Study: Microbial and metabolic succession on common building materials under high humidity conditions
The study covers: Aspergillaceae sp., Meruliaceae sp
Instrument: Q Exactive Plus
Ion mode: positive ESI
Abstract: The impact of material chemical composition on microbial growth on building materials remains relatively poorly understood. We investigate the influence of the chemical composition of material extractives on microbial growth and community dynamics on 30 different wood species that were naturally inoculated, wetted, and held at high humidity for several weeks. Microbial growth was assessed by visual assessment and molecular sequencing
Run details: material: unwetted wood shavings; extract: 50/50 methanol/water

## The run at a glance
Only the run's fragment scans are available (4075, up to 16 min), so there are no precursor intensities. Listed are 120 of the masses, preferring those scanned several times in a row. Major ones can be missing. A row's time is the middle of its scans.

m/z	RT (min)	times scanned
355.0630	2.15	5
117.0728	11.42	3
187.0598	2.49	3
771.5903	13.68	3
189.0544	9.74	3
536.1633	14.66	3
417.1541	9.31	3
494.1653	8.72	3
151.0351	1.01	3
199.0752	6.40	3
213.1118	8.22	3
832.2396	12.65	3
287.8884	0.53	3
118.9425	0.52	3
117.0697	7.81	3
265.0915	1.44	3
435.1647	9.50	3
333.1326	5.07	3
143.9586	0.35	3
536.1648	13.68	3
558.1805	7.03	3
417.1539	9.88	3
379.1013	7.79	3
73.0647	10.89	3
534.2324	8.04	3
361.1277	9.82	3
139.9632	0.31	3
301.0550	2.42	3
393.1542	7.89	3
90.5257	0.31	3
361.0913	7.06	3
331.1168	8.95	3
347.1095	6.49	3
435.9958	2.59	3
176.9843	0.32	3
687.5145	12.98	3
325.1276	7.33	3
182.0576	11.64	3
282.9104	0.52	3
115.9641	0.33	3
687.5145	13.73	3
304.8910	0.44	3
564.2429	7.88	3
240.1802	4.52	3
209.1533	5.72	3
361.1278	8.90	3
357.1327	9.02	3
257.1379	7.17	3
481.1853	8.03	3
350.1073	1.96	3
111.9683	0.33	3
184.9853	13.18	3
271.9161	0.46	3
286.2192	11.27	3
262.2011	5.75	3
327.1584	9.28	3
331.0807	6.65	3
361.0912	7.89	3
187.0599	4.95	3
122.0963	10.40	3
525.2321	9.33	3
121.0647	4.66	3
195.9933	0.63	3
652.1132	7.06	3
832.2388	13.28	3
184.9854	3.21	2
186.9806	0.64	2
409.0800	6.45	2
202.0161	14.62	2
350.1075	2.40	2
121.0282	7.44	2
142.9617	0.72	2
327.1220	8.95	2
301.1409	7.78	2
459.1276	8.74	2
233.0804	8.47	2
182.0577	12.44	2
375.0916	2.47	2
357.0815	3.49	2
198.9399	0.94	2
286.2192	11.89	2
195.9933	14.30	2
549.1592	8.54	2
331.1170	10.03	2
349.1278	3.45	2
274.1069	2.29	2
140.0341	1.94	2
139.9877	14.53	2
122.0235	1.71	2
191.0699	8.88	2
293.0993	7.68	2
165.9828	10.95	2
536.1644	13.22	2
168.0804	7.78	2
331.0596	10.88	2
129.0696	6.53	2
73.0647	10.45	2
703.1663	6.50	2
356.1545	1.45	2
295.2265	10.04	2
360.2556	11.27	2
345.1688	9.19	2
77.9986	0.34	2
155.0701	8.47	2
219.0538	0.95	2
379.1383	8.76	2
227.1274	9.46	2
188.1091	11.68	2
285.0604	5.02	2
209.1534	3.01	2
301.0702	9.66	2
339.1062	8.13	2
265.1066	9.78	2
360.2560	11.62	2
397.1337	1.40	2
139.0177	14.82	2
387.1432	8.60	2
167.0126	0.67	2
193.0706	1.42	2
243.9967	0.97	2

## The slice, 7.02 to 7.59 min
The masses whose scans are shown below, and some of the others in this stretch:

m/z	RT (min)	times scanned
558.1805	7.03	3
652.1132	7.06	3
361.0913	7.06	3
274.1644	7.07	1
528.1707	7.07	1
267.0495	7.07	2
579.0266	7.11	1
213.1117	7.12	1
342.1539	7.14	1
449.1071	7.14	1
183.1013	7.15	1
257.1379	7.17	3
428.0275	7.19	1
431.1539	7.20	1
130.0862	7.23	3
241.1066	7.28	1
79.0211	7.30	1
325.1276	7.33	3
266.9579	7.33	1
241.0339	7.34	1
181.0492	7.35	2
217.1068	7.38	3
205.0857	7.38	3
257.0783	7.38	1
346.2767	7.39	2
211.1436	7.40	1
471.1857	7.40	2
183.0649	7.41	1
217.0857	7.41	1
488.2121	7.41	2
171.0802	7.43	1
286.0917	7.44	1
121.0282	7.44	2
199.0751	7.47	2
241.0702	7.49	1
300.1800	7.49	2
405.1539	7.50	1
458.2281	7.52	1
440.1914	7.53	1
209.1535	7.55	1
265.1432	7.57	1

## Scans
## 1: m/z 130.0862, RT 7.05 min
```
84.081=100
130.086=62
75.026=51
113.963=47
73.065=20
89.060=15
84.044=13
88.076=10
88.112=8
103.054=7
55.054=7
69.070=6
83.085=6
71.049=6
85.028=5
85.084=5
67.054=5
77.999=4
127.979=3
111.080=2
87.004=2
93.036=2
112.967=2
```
C6H12NO2+; most likely C6H11NO2 as [M+H]+. No structure assigned.
Fragment ions:
55.054: C4H7+ (loss of C2H5NO2)
67.054: C5H7+ (loss of CH5NO2)
69.070: C5H9+ (loss of CH3NO2)
71.049: C4H7O+ (loss of C2H5NO)
73.065: C4H9O+ (loss of C2H3NO)
84.044: C4H6NO+ (loss of C2H6O)
84.081: C5H10N+ (loss of CH2O2)
85.028: C4H5O2+ (loss of C2H7N)
88.076: C4H10NO+ (loss of C2H2O)
89.060: C4H9O2+ (loss of C2H3N)
130.086: precursor

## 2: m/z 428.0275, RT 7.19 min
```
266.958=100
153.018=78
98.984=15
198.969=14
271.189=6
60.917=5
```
Reads as inorganic or metal-containing ion.

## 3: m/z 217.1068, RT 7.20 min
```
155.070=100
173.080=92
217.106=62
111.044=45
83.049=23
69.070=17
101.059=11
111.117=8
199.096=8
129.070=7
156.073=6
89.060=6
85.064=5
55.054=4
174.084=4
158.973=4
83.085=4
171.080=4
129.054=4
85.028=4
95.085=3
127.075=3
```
Composition C10H17O5+; not identified further.
Fragment ions:
55.054: C4H7+
69.070: C5H9+
83.049: C5H7O+
85.064: C5H9O+
89.060: C4H9O2+
101.059: C5H9O2+
111.044: C6H7O2+
111.117: C8H15+
155.070: C8H11O3+ (loss of C2H6O2)
173.080: C8H13O4+ (loss of C2H4O)
199.096: C10H15O4+ (loss of H2O)
217.106: precursor

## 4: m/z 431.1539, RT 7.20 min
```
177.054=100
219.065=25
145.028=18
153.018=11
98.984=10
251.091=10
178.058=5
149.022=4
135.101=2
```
C19H27O11+; most likely C19H26O11 as [M+H]+. No structure assigned.
Chance of each structure for C19H26O11 [M+H]+:
Regaloside F, COc1cc(C=CC(=O)OCC(O)COC2OC(CO)C(O)C(O)C2O)ccc1O: 13%
COc1cc(C=CC(=O)OCC(CO)OC2OC(CO)C(O)C(O)C2O)ccc1O: 3%
other: 84%
Fragment ions:
145.028: C9H5O2+
153.018: C7H5O4+
177.054: C10H9O3+
219.065: C12H11O4+
251.091: C13H15O5+

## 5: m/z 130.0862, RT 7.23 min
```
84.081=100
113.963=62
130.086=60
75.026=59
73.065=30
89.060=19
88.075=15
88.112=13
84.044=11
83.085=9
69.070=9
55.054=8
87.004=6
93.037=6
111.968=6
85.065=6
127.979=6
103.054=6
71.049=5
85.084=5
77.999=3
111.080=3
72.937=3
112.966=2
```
C6H12NO2+; most likely C6H11NO2 as [M+H]+. No structure assigned.
Chance of each structure for C6H11NO2 [M+H]+:
Pipecolic acid, O=C(O)C1CCCCN1: 11%
cycloleucine, NC1(C(=O)O)CCCC1: 4%
other: 85%
Fragment ions:
55.054: C4H7+ (loss of C2H5NO2)
69.070: C5H9+ (loss of CH3NO2)
71.049: C4H7O+ (loss of C2H5NO)
73.065: C4H9O+ (loss of C2H3NO)
84.044: C4H6NO+ (loss of C2H6O)
84.081: C5H10N+ (loss of CH2O2)
85.065: C5H9O+ (loss of CH3NO)
88.075: C4H10NO+ (loss of C2H2O)
89.060: C4H9O2+ (loss of C2H3N)
130.086: precursor

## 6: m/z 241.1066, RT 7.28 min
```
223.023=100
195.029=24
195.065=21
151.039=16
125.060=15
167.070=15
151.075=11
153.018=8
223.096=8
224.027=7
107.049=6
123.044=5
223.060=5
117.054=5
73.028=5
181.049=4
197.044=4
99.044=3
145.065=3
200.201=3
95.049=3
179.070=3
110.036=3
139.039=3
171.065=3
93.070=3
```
Ion formula probably C12H17O5+. Some main peaks are unassigned, so the spectrum may be mixed.

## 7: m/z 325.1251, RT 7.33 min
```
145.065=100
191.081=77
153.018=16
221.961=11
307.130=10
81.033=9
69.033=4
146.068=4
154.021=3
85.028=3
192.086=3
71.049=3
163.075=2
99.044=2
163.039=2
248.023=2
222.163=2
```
Ion formula probably C14H22NaO7+. Another ion of the same compound would help confirm this.
Fragment ions:
81.033: C5H5O+
145.065: C10H9O+
153.018: C7H5O4+

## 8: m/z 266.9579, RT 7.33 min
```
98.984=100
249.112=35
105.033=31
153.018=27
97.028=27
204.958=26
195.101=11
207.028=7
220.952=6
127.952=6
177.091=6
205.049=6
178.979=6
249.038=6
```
Ion formula probably C8H6NaO5P2+.
Fragment ions:
97.028: C5H5O2+
105.033: C7H5O+
220.952: C7H4NaO3P2+ (loss of CH2O2)

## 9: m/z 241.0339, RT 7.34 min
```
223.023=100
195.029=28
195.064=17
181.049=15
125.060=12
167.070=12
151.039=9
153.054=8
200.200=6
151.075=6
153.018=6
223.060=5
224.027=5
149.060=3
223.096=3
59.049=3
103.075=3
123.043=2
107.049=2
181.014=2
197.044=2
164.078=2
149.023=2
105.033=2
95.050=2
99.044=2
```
C10H9O7+; most likely C10H8O7 as [M+H]+. No structure assigned.
Fragment ions:
125.060: C7H9O2+
151.039: C8H7O3+ (loss of C2H2O4)
153.018: C7H5O4+ (loss of C3H4O3)
153.054: C8H9O3+ (loss of C2O4)
195.029: C9H7O5+ (loss of CH2O2)
223.023: C10H7O6+ (loss of H2O)

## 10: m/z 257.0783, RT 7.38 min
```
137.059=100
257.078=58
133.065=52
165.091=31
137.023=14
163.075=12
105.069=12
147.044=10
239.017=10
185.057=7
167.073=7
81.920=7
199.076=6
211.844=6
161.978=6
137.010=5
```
Candidate ion formulas, none certain: C13H14NaO4+, score 0.32; C10H18KO5+, score 0.08. Fragments with one fitting formula: 165.091 C10H13O2+, 137.023 C7H5O3+, 105.069 C8H9+.

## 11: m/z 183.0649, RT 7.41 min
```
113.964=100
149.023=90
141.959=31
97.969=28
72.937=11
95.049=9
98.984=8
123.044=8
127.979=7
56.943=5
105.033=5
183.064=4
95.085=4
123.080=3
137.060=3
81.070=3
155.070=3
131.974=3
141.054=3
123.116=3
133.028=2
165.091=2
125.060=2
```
C9H11O4+; most likely C9H10O4 as [M+H]+. No structure assigned. Some main peaks are unassigned, so the spectrum may be mixed.

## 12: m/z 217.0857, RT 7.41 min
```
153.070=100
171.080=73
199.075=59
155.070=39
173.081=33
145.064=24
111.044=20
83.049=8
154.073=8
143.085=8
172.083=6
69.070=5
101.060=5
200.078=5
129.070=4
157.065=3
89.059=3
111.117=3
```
Composition C13H13O3+; not identified further.
Fragment ions:
69.070: C5H9+
83.049: C5H7O+
101.060: C5H9O2+
111.044: C6H7O2+
143.085: C11H11+ (loss of C2H2O3)
145.064: C10H9O+ (loss of C3H4O2)
153.070: C12H9+ (loss of CH2O2 + H2O)
171.080: C12H11O+ (loss of CH2O2)
199.075: C13H11O2+ (loss of H2O)

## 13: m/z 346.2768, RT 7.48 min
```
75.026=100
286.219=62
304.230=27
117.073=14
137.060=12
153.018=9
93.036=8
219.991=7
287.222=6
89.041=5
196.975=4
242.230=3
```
Candidate ion formulas, none certain: C19H40NO2S+, score 0.20. Precursor loses C3H6 to 304.230. Fragments with one fitting formula: 137.060 C8H9O2+.

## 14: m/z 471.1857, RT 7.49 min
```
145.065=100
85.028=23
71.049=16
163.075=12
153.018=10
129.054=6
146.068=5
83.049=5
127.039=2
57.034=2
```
Composition C22H31O11+; not identified further.
Fragment ions:
71.049: C4H7O+
83.049: C5H7O+
85.028: C4H5O2+
129.054: C6H9O3+
145.065: C10H9O+
153.018: C7H5O4+
163.075: C10H11O2+

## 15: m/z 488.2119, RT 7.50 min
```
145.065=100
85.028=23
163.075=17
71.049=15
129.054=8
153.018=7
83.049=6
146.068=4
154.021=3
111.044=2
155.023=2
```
Composition C22H34NO11+; not identified further. Another ion of the same compound would help confirm this.
Fragment ions:
71.049: C4H7O+
83.049: C5H7O+
85.028: C4H5O2+
129.054: C6H9O3+
145.065: C10H9O+
153.018: C7H5O4+
163.075: C10H11O2+

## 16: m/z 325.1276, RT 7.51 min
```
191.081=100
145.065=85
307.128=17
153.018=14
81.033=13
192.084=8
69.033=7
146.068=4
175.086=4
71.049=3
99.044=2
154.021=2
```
Precursor loses C6H12O6 to 145.065. Fragments with one fitting formula: 81.033 C5H5O+, 69.033 C4H5O+.

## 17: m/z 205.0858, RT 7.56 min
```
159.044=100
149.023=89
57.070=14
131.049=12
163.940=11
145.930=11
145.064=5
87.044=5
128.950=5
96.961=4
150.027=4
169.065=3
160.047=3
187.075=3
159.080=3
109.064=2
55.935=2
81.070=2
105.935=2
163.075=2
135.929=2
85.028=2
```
Composition C12H13O3+; not identified further.
Fragment ions:
57.070: C4H9+
87.044: C4H7O2+
131.049: C9H7O+ (loss of C3H6O2)
145.064: C10H9O+ (loss of C2H4O2)
149.023: C8H5O3+ (loss of C4H8)
159.044: C10H7O2+ (loss of C2H6O)

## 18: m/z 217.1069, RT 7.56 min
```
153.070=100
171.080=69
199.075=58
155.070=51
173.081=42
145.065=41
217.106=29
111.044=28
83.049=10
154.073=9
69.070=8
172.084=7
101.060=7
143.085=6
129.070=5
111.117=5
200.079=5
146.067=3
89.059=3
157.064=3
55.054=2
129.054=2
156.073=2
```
Ion formula probably C10H17O5+. The call may need more than this one scan. Some main peaks are unassigned, so the spectrum may be mixed.

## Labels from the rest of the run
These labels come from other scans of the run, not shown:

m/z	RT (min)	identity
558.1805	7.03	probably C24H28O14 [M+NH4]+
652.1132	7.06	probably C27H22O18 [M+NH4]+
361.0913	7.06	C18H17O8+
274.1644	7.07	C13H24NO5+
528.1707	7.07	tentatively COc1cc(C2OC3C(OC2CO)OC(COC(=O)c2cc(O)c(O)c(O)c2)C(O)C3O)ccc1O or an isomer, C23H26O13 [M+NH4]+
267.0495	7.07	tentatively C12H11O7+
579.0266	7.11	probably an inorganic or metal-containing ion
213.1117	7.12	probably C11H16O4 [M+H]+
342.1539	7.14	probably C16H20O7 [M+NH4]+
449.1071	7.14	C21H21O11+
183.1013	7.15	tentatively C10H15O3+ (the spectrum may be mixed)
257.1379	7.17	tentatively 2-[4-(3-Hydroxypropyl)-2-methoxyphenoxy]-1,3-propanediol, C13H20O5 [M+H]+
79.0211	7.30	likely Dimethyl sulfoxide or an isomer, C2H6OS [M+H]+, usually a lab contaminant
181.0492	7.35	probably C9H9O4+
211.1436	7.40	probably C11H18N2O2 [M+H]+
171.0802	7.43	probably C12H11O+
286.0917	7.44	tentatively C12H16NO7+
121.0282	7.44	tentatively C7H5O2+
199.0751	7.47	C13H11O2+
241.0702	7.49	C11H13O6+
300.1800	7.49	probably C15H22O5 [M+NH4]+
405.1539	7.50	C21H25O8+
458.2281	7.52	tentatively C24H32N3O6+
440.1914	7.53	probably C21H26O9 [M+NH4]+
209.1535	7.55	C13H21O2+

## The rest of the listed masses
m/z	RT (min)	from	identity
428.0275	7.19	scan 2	probably an inorganic or metal-containing ion
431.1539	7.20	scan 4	probably C19H26O11 [M+H]+
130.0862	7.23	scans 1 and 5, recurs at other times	probably C6H11NO2 [M+H]+ (perhaps background, or a peak's tail)
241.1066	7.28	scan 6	tentatively C12H17O5+ (the spectrum may be mixed)
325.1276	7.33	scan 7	tentatively C14H22NaO7+
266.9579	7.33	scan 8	tentatively C8H6NaO5P2+
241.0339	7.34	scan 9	probably C10H8O7 [M+H]+
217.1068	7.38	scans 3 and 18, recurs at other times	C10H17O5+ (perhaps background, or a peak's tail)
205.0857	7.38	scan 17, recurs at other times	C12H13O3+ (perhaps background, or a peak's tail)
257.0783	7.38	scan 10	unknown
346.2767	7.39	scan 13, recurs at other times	unknown (perhaps background, or a peak's tail)
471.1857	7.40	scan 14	C22H31O11+
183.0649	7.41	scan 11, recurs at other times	probably C9H10O4 [M+H]+ (the spectrum may be mixed) (perhaps background, or a peak's tail)
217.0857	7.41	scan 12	C13H13O3+
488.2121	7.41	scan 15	probably C22H34NO11+
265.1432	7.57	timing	probably [M+H-H2O]+ of the molecule that gives 300.1800 (C15H22O5)

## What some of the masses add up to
- At 7.49 min, 2 masses probably come from one molecule, C15H22O5: 300.1800 [M+NH4]+ and 265.1432 [M+H-H2O]+.